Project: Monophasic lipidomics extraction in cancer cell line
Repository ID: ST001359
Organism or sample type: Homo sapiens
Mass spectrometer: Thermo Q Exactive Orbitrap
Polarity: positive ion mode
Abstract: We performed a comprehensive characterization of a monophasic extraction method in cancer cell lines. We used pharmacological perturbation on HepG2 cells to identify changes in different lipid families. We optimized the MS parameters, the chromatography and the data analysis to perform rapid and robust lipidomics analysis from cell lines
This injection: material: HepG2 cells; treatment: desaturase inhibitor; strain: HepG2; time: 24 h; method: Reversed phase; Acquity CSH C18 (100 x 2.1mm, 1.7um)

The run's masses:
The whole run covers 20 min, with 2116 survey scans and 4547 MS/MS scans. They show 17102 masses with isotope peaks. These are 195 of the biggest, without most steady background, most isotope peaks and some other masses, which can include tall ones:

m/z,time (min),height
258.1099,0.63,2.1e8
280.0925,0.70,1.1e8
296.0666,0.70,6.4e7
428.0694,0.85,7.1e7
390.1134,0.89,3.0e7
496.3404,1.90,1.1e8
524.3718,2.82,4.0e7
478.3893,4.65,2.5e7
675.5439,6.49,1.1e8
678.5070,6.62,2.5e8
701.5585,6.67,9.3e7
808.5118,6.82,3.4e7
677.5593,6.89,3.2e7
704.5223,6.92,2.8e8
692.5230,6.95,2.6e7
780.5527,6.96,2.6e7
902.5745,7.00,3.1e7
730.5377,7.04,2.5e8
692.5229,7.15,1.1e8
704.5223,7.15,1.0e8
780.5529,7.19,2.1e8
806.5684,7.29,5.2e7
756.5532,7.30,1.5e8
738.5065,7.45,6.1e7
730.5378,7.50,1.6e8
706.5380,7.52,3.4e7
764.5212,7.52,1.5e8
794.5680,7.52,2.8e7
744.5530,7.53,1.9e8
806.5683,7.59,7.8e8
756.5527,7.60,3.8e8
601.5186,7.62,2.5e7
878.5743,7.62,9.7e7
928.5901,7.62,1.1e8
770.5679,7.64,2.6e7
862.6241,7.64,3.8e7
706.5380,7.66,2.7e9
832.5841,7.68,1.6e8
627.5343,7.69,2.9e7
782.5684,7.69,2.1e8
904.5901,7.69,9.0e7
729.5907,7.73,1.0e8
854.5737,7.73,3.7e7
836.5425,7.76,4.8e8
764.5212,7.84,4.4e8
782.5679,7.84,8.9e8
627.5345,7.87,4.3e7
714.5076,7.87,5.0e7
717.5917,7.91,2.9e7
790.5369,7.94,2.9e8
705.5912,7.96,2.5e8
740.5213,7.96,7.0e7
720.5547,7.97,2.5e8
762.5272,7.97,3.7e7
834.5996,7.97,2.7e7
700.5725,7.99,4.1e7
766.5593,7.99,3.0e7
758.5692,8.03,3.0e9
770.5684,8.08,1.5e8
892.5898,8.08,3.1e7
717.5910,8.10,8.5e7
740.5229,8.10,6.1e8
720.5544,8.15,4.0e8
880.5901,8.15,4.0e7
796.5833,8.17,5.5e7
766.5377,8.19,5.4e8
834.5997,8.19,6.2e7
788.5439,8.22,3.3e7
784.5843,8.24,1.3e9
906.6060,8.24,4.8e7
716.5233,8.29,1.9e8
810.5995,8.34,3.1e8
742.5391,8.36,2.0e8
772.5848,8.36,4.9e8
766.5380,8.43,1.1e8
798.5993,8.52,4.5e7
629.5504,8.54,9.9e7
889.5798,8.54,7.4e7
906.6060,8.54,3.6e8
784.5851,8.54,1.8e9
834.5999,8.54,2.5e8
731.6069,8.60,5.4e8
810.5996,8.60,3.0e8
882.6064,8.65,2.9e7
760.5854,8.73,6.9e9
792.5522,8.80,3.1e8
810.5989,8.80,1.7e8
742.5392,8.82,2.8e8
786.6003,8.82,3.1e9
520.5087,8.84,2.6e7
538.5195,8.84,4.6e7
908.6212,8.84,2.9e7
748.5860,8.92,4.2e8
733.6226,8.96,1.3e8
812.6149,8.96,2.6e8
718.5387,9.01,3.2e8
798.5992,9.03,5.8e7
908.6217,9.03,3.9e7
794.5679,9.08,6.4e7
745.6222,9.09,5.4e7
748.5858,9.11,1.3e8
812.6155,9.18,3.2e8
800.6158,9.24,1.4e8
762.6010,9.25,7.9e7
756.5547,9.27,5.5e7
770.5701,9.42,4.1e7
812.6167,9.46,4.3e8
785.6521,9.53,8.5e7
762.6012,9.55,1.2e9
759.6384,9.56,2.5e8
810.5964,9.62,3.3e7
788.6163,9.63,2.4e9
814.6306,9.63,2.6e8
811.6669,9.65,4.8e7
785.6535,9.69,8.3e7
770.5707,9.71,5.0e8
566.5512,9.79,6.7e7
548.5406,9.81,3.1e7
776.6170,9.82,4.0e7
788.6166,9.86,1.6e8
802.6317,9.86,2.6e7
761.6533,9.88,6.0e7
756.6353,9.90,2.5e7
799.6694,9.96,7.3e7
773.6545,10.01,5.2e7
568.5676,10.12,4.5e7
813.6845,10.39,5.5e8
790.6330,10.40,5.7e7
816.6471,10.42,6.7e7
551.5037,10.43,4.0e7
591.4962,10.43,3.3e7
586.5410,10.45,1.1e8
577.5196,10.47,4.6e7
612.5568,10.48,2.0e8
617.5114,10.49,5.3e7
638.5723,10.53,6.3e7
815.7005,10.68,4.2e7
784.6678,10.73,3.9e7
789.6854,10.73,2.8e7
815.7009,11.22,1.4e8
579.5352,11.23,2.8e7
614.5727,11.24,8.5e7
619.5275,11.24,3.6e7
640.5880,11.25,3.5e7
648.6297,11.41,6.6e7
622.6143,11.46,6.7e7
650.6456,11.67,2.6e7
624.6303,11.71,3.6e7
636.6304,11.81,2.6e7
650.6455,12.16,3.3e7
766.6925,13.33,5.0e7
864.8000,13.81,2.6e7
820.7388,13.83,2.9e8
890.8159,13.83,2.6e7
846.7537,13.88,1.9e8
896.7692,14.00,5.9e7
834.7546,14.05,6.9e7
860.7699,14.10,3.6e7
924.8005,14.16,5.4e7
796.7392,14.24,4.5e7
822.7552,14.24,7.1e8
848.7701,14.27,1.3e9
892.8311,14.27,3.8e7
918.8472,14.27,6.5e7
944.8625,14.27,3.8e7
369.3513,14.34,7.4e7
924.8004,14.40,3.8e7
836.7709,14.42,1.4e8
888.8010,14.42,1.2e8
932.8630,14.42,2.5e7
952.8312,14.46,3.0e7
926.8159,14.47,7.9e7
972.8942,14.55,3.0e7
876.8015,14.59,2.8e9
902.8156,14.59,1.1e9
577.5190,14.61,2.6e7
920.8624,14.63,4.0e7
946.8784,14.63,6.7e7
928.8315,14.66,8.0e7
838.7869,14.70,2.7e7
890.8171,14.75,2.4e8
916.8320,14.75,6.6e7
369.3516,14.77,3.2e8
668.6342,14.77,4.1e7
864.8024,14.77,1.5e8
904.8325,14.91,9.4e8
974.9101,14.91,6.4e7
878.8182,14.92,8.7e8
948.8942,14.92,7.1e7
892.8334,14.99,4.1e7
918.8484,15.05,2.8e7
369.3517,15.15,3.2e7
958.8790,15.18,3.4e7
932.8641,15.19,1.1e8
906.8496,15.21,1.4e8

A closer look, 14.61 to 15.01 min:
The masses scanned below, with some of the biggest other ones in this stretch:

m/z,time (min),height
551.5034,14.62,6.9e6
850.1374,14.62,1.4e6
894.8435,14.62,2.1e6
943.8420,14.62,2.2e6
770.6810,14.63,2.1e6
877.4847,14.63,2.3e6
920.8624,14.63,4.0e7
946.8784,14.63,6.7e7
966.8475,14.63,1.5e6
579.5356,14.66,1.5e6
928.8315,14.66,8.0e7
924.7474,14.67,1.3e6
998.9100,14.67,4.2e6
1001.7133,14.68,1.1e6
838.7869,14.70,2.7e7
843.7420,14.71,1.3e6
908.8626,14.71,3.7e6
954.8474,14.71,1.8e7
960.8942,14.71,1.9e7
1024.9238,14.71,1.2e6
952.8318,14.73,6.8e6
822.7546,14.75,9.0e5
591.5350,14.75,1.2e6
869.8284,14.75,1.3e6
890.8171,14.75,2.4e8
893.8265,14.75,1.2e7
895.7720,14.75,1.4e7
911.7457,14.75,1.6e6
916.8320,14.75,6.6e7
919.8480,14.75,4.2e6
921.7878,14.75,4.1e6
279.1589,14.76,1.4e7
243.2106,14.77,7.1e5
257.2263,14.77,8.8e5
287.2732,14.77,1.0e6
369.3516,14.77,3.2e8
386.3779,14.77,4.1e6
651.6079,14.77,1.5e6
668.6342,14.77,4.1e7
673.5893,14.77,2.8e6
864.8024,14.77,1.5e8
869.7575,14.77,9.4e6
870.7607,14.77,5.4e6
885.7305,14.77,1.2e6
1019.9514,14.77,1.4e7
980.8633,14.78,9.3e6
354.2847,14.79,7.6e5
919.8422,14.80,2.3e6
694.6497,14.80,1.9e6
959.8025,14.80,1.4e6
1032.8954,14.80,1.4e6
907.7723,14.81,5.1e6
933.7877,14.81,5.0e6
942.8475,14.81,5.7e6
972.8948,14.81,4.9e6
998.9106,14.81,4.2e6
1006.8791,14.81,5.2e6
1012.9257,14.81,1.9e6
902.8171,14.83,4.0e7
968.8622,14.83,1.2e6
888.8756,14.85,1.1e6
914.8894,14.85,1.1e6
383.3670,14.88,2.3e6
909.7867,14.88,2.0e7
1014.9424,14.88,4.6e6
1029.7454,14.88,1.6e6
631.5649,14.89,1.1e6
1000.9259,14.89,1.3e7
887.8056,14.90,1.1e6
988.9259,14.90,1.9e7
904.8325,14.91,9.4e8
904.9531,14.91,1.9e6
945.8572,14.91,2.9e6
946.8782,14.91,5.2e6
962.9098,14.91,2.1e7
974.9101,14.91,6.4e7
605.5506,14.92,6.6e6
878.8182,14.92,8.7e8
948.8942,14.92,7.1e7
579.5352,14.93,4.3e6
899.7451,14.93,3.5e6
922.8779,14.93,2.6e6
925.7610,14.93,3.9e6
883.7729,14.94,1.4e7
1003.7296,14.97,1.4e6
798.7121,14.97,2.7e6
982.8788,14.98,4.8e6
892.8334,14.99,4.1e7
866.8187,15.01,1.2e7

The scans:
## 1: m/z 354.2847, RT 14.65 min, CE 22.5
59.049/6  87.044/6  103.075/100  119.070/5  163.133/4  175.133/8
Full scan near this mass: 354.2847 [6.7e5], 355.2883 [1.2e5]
C17H40NO6+; most likely C17H36O6 as [M+NH4]+. No structure assigned. Estimated probability 0.94. Likely class: Organooxygen compounds.
Peaks:
59.049 C3H7O+
87.044 C4H7O2+
103.075 C5H11O2+
119.070 C5H11O3+
163.133 C8H19O3+
175.133 C9H19O3+
Candidates for C17H36O6 [M+NH4]+, with the chance of each:
CCCCOCCOCCOCOCCOCCOCCCC, p=0.24
none of these, p=0.76

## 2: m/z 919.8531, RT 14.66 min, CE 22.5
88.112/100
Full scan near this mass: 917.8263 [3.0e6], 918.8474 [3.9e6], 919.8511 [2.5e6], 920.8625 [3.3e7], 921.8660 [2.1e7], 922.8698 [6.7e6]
Best ion formula, uncertain: C58H112NO6+. The selected precursor is its M+1 isotope peak. Estimated probability 0.80.

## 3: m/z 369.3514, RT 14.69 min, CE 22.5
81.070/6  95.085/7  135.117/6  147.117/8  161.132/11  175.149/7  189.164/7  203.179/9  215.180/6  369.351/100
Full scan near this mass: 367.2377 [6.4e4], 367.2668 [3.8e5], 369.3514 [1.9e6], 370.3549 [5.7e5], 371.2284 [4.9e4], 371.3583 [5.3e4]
Ion formula C27H45+; adduct and structure open. Estimated probability 0.97. Likely class: Steroids and steroid derivatives.
Peaks:
81.070 C6H9+
95.085 C7H11+
135.117 C10H15+
147.117 C11H15+
161.132 C12H17+
175.149 C13H19+
189.164 C14H21+
203.179 C15H23+
215.180 C16H23+
369.351 C27H45+ precursor

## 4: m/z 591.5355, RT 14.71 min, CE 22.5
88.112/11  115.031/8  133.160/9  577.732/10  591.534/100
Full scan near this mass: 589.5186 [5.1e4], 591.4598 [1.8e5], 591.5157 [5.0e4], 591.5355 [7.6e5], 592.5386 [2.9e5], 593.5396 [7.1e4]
Best ion formula, uncertain: C38H71O4+. A better scan would help confirm this.

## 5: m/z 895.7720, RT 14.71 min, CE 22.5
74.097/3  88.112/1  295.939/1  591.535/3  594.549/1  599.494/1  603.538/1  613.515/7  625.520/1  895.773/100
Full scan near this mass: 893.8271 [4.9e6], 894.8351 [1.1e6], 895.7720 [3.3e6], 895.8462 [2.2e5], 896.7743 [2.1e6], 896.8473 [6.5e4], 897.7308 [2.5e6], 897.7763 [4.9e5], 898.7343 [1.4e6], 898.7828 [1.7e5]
Best ion formula, uncertain: C56H104NaO6+.
Peaks:
613.515 C38H70NaO4+
625.520 C39H70NaO4+
895.773 C56H104NaO6+ precursor

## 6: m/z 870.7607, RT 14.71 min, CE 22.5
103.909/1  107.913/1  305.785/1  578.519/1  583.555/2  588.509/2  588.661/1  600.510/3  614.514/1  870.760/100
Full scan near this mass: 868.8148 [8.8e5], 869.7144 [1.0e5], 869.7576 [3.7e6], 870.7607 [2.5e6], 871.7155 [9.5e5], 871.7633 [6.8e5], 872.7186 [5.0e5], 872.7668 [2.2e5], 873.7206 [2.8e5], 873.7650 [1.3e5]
Best ion formula, uncertain: C56H101O6+. The selected precursor is its M+1 isotope peak.

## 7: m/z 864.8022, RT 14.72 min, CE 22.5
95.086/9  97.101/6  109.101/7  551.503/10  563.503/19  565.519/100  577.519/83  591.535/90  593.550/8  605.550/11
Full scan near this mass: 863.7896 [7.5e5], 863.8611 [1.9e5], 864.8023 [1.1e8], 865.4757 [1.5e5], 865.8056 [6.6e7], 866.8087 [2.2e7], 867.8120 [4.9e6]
[M+NH4]+ of TG 51:1, C54H102O6 (rule-based lipid annotation).
Peaks:
95.086 C7H11+
97.101 C7H13+
109.101 C8H13+
551.503 C35H67O4+
563.503 C36H67O4+
565.519 C36H69O4+
577.519 C37H69O4+
591.535 C38H71O4+
593.550 C38H73O4+
605.550 C39H73O4+

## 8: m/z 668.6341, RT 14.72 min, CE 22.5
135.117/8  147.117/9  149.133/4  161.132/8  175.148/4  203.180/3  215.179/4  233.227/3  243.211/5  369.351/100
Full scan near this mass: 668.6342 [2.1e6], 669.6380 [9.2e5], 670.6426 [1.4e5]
Fragments are those of a cholesteryl ester. Mass fits CE 18:1, C45H78O2, as [M+NH4]+.
Peaks:
135.117 C10H15+
147.117 C11H15+
161.132 C12H17+
175.148 C13H19+
243.211 C18H27+
369.351 C27H45+

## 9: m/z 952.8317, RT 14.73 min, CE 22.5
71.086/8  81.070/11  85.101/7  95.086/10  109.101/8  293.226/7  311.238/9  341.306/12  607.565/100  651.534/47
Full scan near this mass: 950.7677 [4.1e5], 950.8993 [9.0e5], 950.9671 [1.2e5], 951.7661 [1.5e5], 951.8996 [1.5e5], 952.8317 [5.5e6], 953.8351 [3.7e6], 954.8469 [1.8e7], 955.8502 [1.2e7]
Lipid: TG 58:6 (C61H106O6, [M+NH4]+).
Peaks:
71.086 C5H11+
81.070 C6H9+
85.101 C6H13+
95.086 C7H11+
109.101 C8H13+
293.226 C22H29+
311.238 C22H31O+
341.306 C21H41O3+
607.565 C39H75O4+
651.534 C43H71O4+

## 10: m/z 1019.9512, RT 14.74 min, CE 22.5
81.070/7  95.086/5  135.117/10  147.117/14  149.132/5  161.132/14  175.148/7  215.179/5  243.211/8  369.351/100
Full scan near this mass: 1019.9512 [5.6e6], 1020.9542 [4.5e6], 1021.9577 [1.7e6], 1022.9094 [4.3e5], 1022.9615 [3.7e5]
By mass alone: 161.132 C12H17+, 149.132 C11H17+, 147.117 C11H15+, 135.117 C10H15+, 95.086 C7H11+, 81.070 C6H9+. No formula scored well. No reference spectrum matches.

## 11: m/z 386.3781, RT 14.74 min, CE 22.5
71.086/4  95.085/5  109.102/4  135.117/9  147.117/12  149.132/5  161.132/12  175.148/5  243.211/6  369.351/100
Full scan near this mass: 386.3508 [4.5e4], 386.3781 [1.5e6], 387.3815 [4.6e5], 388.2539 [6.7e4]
Ion formula C27H48N+; adduct and structure open. Estimated probability 1.00. Likely class: Steroids and steroid derivatives.
Peaks:
71.086 C5H11+
95.085 C7H11+
109.102 C8H13+
135.117 C10H15+
147.117 C11H15+
149.132 C11H17+
161.132 C12H17+
175.148 C13H19+
243.211 C18H27+
369.351 C27H45+ loss of NH3

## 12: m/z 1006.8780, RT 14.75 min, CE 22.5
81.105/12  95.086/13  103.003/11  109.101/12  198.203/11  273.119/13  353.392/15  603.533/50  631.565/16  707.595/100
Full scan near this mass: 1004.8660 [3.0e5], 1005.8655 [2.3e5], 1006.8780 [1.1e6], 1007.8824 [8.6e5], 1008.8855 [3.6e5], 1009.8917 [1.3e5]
triacylglycerol; TG 62:7; C65H112O6; [M+NH4]+.
Peaks:
95.086 C7H11+
103.003 C3H3O4+
109.101 C8H13+
603.533 C39H71O4+
631.565 C41H75O4+
707.595 C47H79O4+

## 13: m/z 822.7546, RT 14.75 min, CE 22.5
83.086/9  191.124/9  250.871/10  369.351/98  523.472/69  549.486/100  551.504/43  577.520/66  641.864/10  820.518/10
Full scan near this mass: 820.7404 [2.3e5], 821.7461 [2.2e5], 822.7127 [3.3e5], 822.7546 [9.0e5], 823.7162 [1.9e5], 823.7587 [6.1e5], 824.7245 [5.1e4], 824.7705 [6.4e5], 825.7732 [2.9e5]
[M+NH4]+ of TG 48:1, C51H96O6 (rule-based lipid annotation).
Peaks:
83.086 C6H11+
369.351 C27H45+
523.472 C33H63O4+
549.486 C35H65O4+
551.504 C35H67O4+
577.520 C37H69O4+

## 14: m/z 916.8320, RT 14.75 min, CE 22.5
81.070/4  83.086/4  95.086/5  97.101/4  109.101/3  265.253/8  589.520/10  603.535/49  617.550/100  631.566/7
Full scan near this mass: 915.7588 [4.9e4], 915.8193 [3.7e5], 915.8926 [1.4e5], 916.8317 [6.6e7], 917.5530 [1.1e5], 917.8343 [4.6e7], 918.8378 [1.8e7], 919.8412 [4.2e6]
Level 3: TG 55:3 | C58H106O6 | [M+NH4]+.
Peaks:
83.086 C6H11+
95.086 C7H11+
265.253 C18H33O+
589.520 C38H69O4+
603.535 C39H71O4+
617.550 C40H73O4+
631.566 C41H75O4+

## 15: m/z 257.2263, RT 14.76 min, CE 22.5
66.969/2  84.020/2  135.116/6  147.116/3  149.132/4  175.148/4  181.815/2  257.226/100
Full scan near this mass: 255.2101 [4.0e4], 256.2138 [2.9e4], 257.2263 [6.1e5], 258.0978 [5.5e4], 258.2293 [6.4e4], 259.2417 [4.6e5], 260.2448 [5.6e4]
Best ion formula, uncertain: C19H29+. Estimated probability 0.50.
Peaks:
135.116 C10H15+
147.116 C11H15+
149.132 C11H17+
175.148 C13H19+ loss of C6H10
257.226 C19H29+ precursor

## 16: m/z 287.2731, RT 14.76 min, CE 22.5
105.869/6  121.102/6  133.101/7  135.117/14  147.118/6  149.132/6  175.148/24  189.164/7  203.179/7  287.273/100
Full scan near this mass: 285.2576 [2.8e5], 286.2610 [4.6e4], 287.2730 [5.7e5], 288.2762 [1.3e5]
Ion formula C21H35+; adduct and structure open. Estimated probability 0.98.
Peaks:
121.102 C9H13+
133.101 C10H13+
135.117 C10H15+
147.118 C11H15+
149.132 C11H17+
175.148 C13H19+
189.164 C14H21+ loss of C7H14
203.179 C15H23+ loss of C6H12
287.273 C21H35+ precursor

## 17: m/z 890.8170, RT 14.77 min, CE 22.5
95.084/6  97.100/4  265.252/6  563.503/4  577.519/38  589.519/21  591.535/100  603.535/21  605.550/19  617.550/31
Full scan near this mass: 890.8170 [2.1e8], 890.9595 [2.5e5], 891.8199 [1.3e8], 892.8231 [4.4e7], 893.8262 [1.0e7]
Elutes with scan 5, and together they fit one molecule, C56H104O6, as [M+Na]+ there and [M+NH4]+ here. [M+NH4]+ of TG 53:2, C56H104O6 (rule-based lipid annotation).
Peaks:
265.252 C18H33O+
563.503 C36H67O4+
577.519 C37H69O4+
589.519 C38H69O4+
591.535 C38H71O4+
603.535 C39H71O4+
605.550 C39H73O4+
617.550 C40H73O4+

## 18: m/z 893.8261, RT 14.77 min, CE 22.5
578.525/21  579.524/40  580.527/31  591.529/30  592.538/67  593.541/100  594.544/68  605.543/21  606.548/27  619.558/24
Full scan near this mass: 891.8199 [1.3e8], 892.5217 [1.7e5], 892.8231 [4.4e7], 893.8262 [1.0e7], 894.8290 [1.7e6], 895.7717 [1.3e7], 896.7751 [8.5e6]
Ion formula C55H109N2O6+; adduct and structure open. Another ion of the same compound would help confirm this. Estimated probability 0.98.
Peaks:
580.527 C36H70NO4+
591.529 C33H71N2O6+
594.544 C37H72NO4+
605.543 C34H73N2O6+
606.548 C38H72NO4+
619.558 C35H75N2O6+

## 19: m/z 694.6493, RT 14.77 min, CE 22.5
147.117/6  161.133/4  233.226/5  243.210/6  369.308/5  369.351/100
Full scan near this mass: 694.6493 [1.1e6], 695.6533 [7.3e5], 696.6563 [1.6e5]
CE 20:2, C47H80O2, [M+NH4]+; cholesteryl ester by its class-specific fragments.
Peaks:
147.117 C11H15+
161.133 C12H17+
233.226 C17H29+
243.210 C18H27+
369.351 C27H45+

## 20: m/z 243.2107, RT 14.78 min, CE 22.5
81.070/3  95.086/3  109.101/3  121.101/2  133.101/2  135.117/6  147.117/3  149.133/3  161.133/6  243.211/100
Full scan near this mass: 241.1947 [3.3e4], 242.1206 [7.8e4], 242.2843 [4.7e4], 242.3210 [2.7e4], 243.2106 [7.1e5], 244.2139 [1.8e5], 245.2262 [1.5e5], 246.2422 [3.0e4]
Ion formula C18H27+; adduct and structure open. Estimated probability 1.00.
Peaks:
81.070 C6H9+
95.086 C7H11+
109.101 C8H13+
121.101 C9H13+
133.101 C10H13+
135.117 C10H15+
147.117 C11H15+ loss of C7H12
149.133 C11H17+ loss of C7H10
161.133 C12H17+ loss of C6H10
243.211 C18H27+ precursor

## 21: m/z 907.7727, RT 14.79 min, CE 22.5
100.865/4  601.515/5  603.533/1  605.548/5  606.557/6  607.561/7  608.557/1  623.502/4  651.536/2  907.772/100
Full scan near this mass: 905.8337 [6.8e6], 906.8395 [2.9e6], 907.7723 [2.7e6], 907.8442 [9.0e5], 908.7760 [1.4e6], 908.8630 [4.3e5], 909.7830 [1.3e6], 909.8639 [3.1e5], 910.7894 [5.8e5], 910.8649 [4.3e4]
C57H104NaO6+; most likely C57H104O6 as [M+Na]+. No structure assigned. Estimated probability 0.89.
Peaks:
601.515 C37H70NaO4+
607.561 C37H76NaO4+
623.502 C39H68NaO4+
651.536 C41H72NaO4+
907.772 C57H104NaO6+ precursor

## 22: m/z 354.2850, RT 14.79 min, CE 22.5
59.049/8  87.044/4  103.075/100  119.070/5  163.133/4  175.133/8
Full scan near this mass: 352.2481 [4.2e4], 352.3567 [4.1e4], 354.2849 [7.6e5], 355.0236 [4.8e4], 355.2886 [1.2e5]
C17H40NO6+; most likely C17H36O6 as [M+NH4]+. No structure assigned. Estimated probability 0.93. Likely class: Organooxygen compounds.
Peaks:
59.049 C3H7O+
103.075 C5H11O2+
119.070 C5H11O3+
163.133 C8H19O3+
175.133 C9H19O3+
Candidates for C17H36O6 [M+NH4]+, with the chance of each:
CCCCOCCOCCOCOCCOCCOCCCC, p=0.24
none of these, p=0.76

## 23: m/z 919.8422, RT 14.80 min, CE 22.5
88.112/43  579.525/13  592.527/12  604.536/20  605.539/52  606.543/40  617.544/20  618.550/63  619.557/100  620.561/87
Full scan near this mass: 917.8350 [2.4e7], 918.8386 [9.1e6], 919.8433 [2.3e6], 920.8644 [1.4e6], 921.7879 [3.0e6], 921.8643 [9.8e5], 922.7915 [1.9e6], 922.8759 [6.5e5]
Ion formula C57H111N2O6+; adduct and structure open. Another ion of the same compound would help confirm this. Estimated probability 0.95.
Peaks:
88.112 C5H14N+
592.527 C37H70NO4+
605.539 C38H71NO4+•
606.543 C38H72NO4+
617.544 C35H73N2O6+
619.557 C39H73NO4+•
620.561 C39H74NO4+

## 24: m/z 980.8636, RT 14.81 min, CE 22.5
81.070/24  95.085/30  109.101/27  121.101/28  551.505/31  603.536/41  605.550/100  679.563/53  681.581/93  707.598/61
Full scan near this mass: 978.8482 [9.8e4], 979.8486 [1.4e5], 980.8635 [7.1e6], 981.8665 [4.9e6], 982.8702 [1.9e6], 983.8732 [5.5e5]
Level 3: TG 60:6 | C63H110O6 | [M+NH4]+.
Peaks:
81.070 C6H9+
95.085 C7H11+
109.101 C8H13+
121.101 C9H13+
551.505 C35H67O4+
603.536 C39H71O4+
605.550 C39H73O4+
679.563 C45H75O4+
681.581 C45H77O4+
707.598 C47H79O4+

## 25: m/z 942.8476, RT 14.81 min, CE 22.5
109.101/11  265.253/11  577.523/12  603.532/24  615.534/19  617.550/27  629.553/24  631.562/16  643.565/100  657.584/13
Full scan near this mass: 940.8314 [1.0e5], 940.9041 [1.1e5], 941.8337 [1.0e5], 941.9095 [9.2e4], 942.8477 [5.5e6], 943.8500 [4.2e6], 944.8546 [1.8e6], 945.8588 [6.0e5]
Lipid: TG 57:4 (C60H108O6, [M+NH4]+).
Peaks:
109.101 C8H13+
265.253 C18H33O+
603.532 C39H71O4+
615.534 C40H71O4+
617.550 C40H73O4+
629.553 C41H73O4+
643.565 C42H75O4+
657.584 C43H77O4+

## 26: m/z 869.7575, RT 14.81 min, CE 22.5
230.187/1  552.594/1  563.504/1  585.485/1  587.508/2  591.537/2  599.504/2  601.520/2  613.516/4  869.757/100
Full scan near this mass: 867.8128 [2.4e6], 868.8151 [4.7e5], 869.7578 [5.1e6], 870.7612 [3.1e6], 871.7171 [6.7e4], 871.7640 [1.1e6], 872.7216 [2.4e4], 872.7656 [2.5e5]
Appears at about the same time as scan 7, and the two masses fit one molecule, C54H102O6, as [M+NH4]+ there and [M+Na]+ here. So this ion is probably C54H102NaO6+.
Peaks:
585.485 C36H66NaO4+
591.537 C38H71O4+
599.504 C37H68NaO4+
613.516 C38H70NaO4+
869.757 C54H102NaO6+ precursor

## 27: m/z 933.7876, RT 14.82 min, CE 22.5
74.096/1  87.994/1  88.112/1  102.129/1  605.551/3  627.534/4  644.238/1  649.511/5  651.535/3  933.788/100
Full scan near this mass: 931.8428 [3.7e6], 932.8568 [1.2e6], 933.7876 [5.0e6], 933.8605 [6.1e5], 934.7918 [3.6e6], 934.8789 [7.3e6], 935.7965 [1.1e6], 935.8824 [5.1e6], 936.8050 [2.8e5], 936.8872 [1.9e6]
Ion formula C59H106NaO6+; adduct and structure open. Estimated probability 0.98. Likely class: Glycerolipids. Another ion of the same compound would help confirm this.

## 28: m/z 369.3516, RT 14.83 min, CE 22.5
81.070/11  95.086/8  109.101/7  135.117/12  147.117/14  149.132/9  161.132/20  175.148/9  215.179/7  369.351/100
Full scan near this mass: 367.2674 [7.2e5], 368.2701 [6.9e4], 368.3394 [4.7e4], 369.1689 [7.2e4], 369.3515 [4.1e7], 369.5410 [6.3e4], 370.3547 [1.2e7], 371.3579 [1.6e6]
Ion formula C27H45+; adduct and structure open. Estimated probability 1.00. Likely class: Steroids and steroid derivatives.
Peaks:
81.070 C6H9+
95.086 C7H11+
109.101 C8H13+
135.117 C10H15+
147.117 C11H15+
149.132 C11H17+
161.132 C12H17+
175.148 C13H19+
215.179 C16H23+
369.351 C27H45+ precursor

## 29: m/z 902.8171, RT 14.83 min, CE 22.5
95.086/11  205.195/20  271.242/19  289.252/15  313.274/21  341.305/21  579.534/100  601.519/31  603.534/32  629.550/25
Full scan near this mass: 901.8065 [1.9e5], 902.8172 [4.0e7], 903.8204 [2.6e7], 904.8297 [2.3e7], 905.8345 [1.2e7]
Lipid: TG 54:3 (C57H104O6, [M+NH4]+).
Peaks:
95.086 C7H11+
205.195 C15H25+
271.242 C20H31+
289.252 C20H33O+
313.274 C19H37O3+
341.305 C21H41O3+
579.534 C37H71O4+
601.519 C39H69O4+
603.534 C39H71O4+
629.550 C41H73O4+

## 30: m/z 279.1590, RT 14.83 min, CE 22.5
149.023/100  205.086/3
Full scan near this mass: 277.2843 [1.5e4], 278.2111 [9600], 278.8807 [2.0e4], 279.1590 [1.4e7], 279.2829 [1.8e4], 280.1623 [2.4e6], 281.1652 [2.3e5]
C16H23O4+; most likely C16H22O4 as [M+H]+. No structure assigned. Estimated probability 0.77. Likely class: Benzene and substituted derivatives.
Peaks:
149.023 C8H5O3+
Candidates for C16H22O4 [M+H]+, with the chance of each:
Dibutyl phthalate, CCCCOC(=O)c1ccccc1C(=O)OCCCC, p=0.44
Diisobutyl phthalate, CC(C)COC(=O)c1ccccc1C(=O)OCC(C)C, p=0.08
Butyl isobutyl phthalate, CCCCOC(=O)c1ccccc1C(=O)OCC(C)C, p=0.07
Octyl hydrogen phthalate, CCCCCCCCOC(=O)c1ccccc1C(=O)O, p=0.06
none of these, p=0.35

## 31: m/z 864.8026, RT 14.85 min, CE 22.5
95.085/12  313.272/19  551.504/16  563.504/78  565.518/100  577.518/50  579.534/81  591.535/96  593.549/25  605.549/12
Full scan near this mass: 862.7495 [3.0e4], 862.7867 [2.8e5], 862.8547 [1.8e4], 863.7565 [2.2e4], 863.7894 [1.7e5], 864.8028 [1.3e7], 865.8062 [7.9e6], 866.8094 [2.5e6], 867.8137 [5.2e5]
triacylglycerol; TG 51:1; C54H102O6; [M+NH4]+.
Peaks:
95.085 C7H11+
313.272 C19H37O3+
551.504 C35H67O4+
563.504 C36H67O4+
565.518 C36H69O4+
577.518 C37H69O4+
579.534 C37H71O4+
591.535 C38H71O4+
593.549 C38H73O4+
605.549 C39H73O4+

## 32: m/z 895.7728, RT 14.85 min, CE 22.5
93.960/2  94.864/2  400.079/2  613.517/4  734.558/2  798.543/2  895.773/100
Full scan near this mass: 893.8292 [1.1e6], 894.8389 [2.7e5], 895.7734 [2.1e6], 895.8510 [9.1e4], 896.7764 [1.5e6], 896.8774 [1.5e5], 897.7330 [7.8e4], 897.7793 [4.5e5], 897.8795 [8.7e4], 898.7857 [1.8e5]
Elutes with scan 17, and the two masses fit one molecule, C56H104O6, as [M+NH4]+ there and [M+Na]+ here. That would make the ion C56H104NaO6+.

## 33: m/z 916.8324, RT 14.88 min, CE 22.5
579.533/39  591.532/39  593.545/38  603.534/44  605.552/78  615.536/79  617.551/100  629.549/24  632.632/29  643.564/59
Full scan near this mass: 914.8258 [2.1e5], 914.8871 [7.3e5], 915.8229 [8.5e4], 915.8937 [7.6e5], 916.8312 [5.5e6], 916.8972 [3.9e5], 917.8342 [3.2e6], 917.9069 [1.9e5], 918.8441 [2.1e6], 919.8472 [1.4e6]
Ion formula C58H110NO6+; adduct and structure open. Estimated probability 0.97. Likely class: Glycerolipids.
Peaks:
579.533 C37H71O4+
591.532 C38H71O4+
603.534 C39H71O4+
605.552 C39H73O4+
615.536 C40H71O4+
617.551 C40H73O4+
629.549 C41H73O4+
632.632 C42H82NO2+
643.564 C42H75O4+

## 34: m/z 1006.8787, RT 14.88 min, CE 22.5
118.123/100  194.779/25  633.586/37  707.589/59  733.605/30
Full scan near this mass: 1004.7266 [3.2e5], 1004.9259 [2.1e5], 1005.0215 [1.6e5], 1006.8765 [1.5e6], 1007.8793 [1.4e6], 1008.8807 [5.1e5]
Best ion formula, uncertain: C65H116NO6+. Estimated probability 0.90. Likely class: Glycerolipids.
Peaks:
633.586 C44H75NO+•
707.589 C46H77NO4+•

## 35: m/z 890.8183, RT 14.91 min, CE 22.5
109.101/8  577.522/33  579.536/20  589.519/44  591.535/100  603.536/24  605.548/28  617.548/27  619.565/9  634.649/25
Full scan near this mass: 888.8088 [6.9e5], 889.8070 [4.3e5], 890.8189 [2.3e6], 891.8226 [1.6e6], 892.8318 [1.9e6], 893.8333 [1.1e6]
Elutes with scan 5, and together they fit one molecule, C56H104O6, as [M+Na]+ there and [M+NH4]+ here. So this ion is probably C56H108NO6+.
Peaks:
109.101 C8H13+
577.522 C37H69O4+
579.536 C37H71O4+
589.519 C38H69O4+
591.535 C38H71O4+
603.536 C39H71O4+
605.548 C39H73O4+
617.548 C40H73O4+
619.565 C40H75O4+
634.649 C42H84NO2+

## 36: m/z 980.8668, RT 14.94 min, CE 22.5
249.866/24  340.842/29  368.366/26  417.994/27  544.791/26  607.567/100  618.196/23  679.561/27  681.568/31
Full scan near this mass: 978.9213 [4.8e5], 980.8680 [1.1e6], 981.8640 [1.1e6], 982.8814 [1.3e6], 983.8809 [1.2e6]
Best ion formula, uncertain: C63H114NO6+. Estimated probability 0.72. Likely class: Glycerolipids.
Peaks:
607.567 C39H75O4+
681.568 C44H75NO4+•

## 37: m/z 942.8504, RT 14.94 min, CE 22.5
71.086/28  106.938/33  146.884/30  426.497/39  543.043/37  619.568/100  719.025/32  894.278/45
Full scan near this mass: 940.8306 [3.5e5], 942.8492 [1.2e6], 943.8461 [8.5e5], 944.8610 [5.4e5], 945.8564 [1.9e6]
C60H112NO6+; most likely C60H108O6 as [M+NH4]+. No structure assigned. Much of the strong signal is not assigned to this ion.

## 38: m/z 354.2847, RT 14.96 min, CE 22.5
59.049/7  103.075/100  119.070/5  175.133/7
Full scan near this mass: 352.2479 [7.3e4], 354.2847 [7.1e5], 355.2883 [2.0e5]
C17H40NO6+; most likely C17H36O6 as [M+NH4]+. No structure assigned. Estimated probability 0.94. Likely class: Organooxygen compounds.
Peaks:
59.049 C3H7O+
103.075 C5H11O2+
119.070 C5H11O3+
175.133 C9H19O3+
Candidates for C17H36O6 [M+NH4]+, with the chance of each:
CCCCOCCOCCOCOCCOCCOCCCC, p=0.24
none of these, p=0.76

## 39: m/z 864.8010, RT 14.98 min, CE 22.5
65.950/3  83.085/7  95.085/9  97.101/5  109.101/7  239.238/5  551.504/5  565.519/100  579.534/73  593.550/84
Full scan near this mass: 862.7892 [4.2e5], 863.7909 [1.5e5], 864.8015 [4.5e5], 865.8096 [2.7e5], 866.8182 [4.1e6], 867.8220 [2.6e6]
C54H106NO6+; most likely C54H102O6 as [M+NH4]+. No structure assigned. Estimated probability 1.00. Likely class: Glycerolipids.
Peaks:
83.085 C6H11+
95.085 C7H11+
97.101 C7H13+
109.101 C8H13+
239.238 C16H31O+
551.504 C35H67O4+
565.519 C36H69O4+
579.534 C37H71O4+
593.550 C38H73O4+

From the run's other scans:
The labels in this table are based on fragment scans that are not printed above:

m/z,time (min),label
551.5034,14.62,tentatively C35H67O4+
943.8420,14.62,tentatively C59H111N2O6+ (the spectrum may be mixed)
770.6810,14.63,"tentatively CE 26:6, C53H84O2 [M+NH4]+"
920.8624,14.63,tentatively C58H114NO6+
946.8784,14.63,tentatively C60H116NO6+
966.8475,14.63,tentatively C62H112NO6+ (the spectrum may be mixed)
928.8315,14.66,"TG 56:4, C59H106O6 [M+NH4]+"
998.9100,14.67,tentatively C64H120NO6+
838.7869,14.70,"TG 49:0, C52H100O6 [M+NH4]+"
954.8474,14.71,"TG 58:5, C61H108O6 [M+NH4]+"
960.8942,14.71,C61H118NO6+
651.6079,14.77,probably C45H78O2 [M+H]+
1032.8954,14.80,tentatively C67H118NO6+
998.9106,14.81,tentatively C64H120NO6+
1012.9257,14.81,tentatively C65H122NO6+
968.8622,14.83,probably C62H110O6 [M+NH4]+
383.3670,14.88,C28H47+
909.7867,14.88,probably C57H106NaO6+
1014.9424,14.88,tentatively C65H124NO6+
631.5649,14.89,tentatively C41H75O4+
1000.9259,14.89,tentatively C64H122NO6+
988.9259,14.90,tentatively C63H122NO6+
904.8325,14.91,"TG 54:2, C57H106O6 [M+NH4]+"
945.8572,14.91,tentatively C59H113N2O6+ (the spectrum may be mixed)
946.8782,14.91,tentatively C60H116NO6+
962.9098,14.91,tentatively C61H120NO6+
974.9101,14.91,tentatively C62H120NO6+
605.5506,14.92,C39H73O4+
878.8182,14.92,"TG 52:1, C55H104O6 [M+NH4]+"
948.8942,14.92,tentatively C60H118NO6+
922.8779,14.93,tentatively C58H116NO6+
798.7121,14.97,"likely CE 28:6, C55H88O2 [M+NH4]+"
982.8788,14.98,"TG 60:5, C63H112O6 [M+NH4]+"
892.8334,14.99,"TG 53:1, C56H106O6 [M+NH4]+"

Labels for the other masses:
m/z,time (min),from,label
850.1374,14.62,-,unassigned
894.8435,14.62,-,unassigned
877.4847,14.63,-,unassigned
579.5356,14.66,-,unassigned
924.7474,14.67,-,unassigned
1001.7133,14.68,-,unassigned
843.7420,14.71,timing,probably [M+Na]+ of the molecule that gives 838.7869 (TG 49:0)
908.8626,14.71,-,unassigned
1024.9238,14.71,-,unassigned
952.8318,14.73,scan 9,"TG 58:6, C61H106O6 [M+NH4]+"
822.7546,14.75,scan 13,"TG 48:1, C51H96O6 [M+NH4]+"
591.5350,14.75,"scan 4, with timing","C38H71O4+, probably an in-source fragment of the molecule that gives 890.8171 (TG 53:2)"
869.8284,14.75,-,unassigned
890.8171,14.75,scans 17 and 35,"TG 53:2, C56H104O6 [M+NH4]+"
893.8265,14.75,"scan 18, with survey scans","probably an isotope peak of 890.8171, and not the ion that its scan alone suggests"
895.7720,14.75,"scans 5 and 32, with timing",probably [M+Na]+ of the molecule that gives 890.8171 (TG 53:2)
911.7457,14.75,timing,probably [M+K]+ of the molecule that gives 890.8171 (TG 53:2)
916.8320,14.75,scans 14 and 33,"TG 55:3, C58H106O6 [M+NH4]+"
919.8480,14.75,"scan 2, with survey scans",probably an isotope peak of 916.8320
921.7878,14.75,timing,probably [M+Na]+ of the molecule that gives 916.8320 (TG 55:3)
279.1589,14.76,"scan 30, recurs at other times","probably C16H22O4 [M+H]+ (perhaps background, or a peak's tail)"
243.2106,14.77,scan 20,C18H27+
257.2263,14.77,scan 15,tentatively C19H29+
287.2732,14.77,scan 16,C21H35+
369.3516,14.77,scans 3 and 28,C27H45+
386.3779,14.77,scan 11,C27H48N+
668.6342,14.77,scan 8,"CE 18:1, C45H78O2 [M+NH4]+"
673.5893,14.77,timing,probably [M+Na]+ of the molecule that gives 668.6342 (CE 18:1)
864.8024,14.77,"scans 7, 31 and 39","TG 51:1, C54H102O6 [M+NH4]+"
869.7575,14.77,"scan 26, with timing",probably [M+Na]+ of the molecule that gives 864.8024 (TG 51:1)
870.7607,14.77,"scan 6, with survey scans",probably an isotope peak of 869.7575
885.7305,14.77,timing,probably [M+K]+ of the molecule that gives 864.8024 (TG 51:1)
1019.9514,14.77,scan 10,unassigned
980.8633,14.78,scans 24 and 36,"TG 60:6, C63H110O6 [M+NH4]+"
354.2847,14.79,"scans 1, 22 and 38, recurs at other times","probably C17H36O6 [M+NH4]+ (perhaps background, or a peak's tail)"
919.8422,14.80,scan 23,probably C57H111N2O6+
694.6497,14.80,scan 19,"CE 20:2, C47H80O2 [M+NH4]+"
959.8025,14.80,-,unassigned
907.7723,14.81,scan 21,probably C57H104O6 [M+Na]+
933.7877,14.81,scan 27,probably C59H106NaO6+
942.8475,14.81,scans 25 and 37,"TG 57:4, C60H108O6 [M+NH4]+"
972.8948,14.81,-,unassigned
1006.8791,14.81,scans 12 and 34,"TG 62:7, C65H112O6 [M+NH4]+"
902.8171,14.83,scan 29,"TG 54:3, C57H104O6 [M+NH4]+"
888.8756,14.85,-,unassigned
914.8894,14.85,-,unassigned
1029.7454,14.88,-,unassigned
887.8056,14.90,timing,probably [M+H]+ of the molecule that gives 904.8325 (TG 54:2)
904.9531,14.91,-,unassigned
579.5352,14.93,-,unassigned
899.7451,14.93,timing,probably [M+K]+ of the molecule that gives 878.8182 (TG 52:1)
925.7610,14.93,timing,probably [M+K]+ of the molecule that gives 904.8325 (TG 54:2)
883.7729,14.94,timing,probably [M+Na]+ of the molecule that gives 878.8182 (TG 52:1)
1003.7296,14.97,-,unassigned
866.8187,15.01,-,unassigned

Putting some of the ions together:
- At 14.70 min, 2 masses probably come from one molecule, TG 49:0 (C52H100O6): 838.7869 [M+NH4]+ and 843.7420 [M+Na]+.
- At 14.75 min, 4 masses probably come from one molecule, TG 53:2 (C56H104O6): 890.8171 [M+NH4]+, 895.7720 [M+Na]+, 911.7457 [M+K]+ and 591.5350 fragment.
- At 14.75 min, 2 masses probably come from one molecule, TG 55:3 (C58H106O6): 916.8320 [M+NH4]+ and 921.7878 [M+Na]+.
- At 14.77 min, 3 masses probably come from one molecule, TG 51:1 (C54H102O6): 864.8024 [M+NH4]+, 869.7575 [M+Na]+ and 885.7305 [M+K]+.
- At 14.77 min, 2 masses probably come from one molecule, CE 18:1 (C45H78O2): 668.6342 [M+NH4]+ and 673.5893 [M+Na]+.
- At 14.91 min, 3 masses probably come from one molecule, TG 54:2 (C57H106O6): 904.8325 [M+NH4]+, 887.8056 [M+H]+ and 925.7610 [M+K]+.
- At 14.92 min, 3 masses probably come from one molecule, TG 52:1 (C55H104O6): 878.8182 [M+NH4]+, 883.7729 [M+Na]+ and 899.7451 [M+K]+.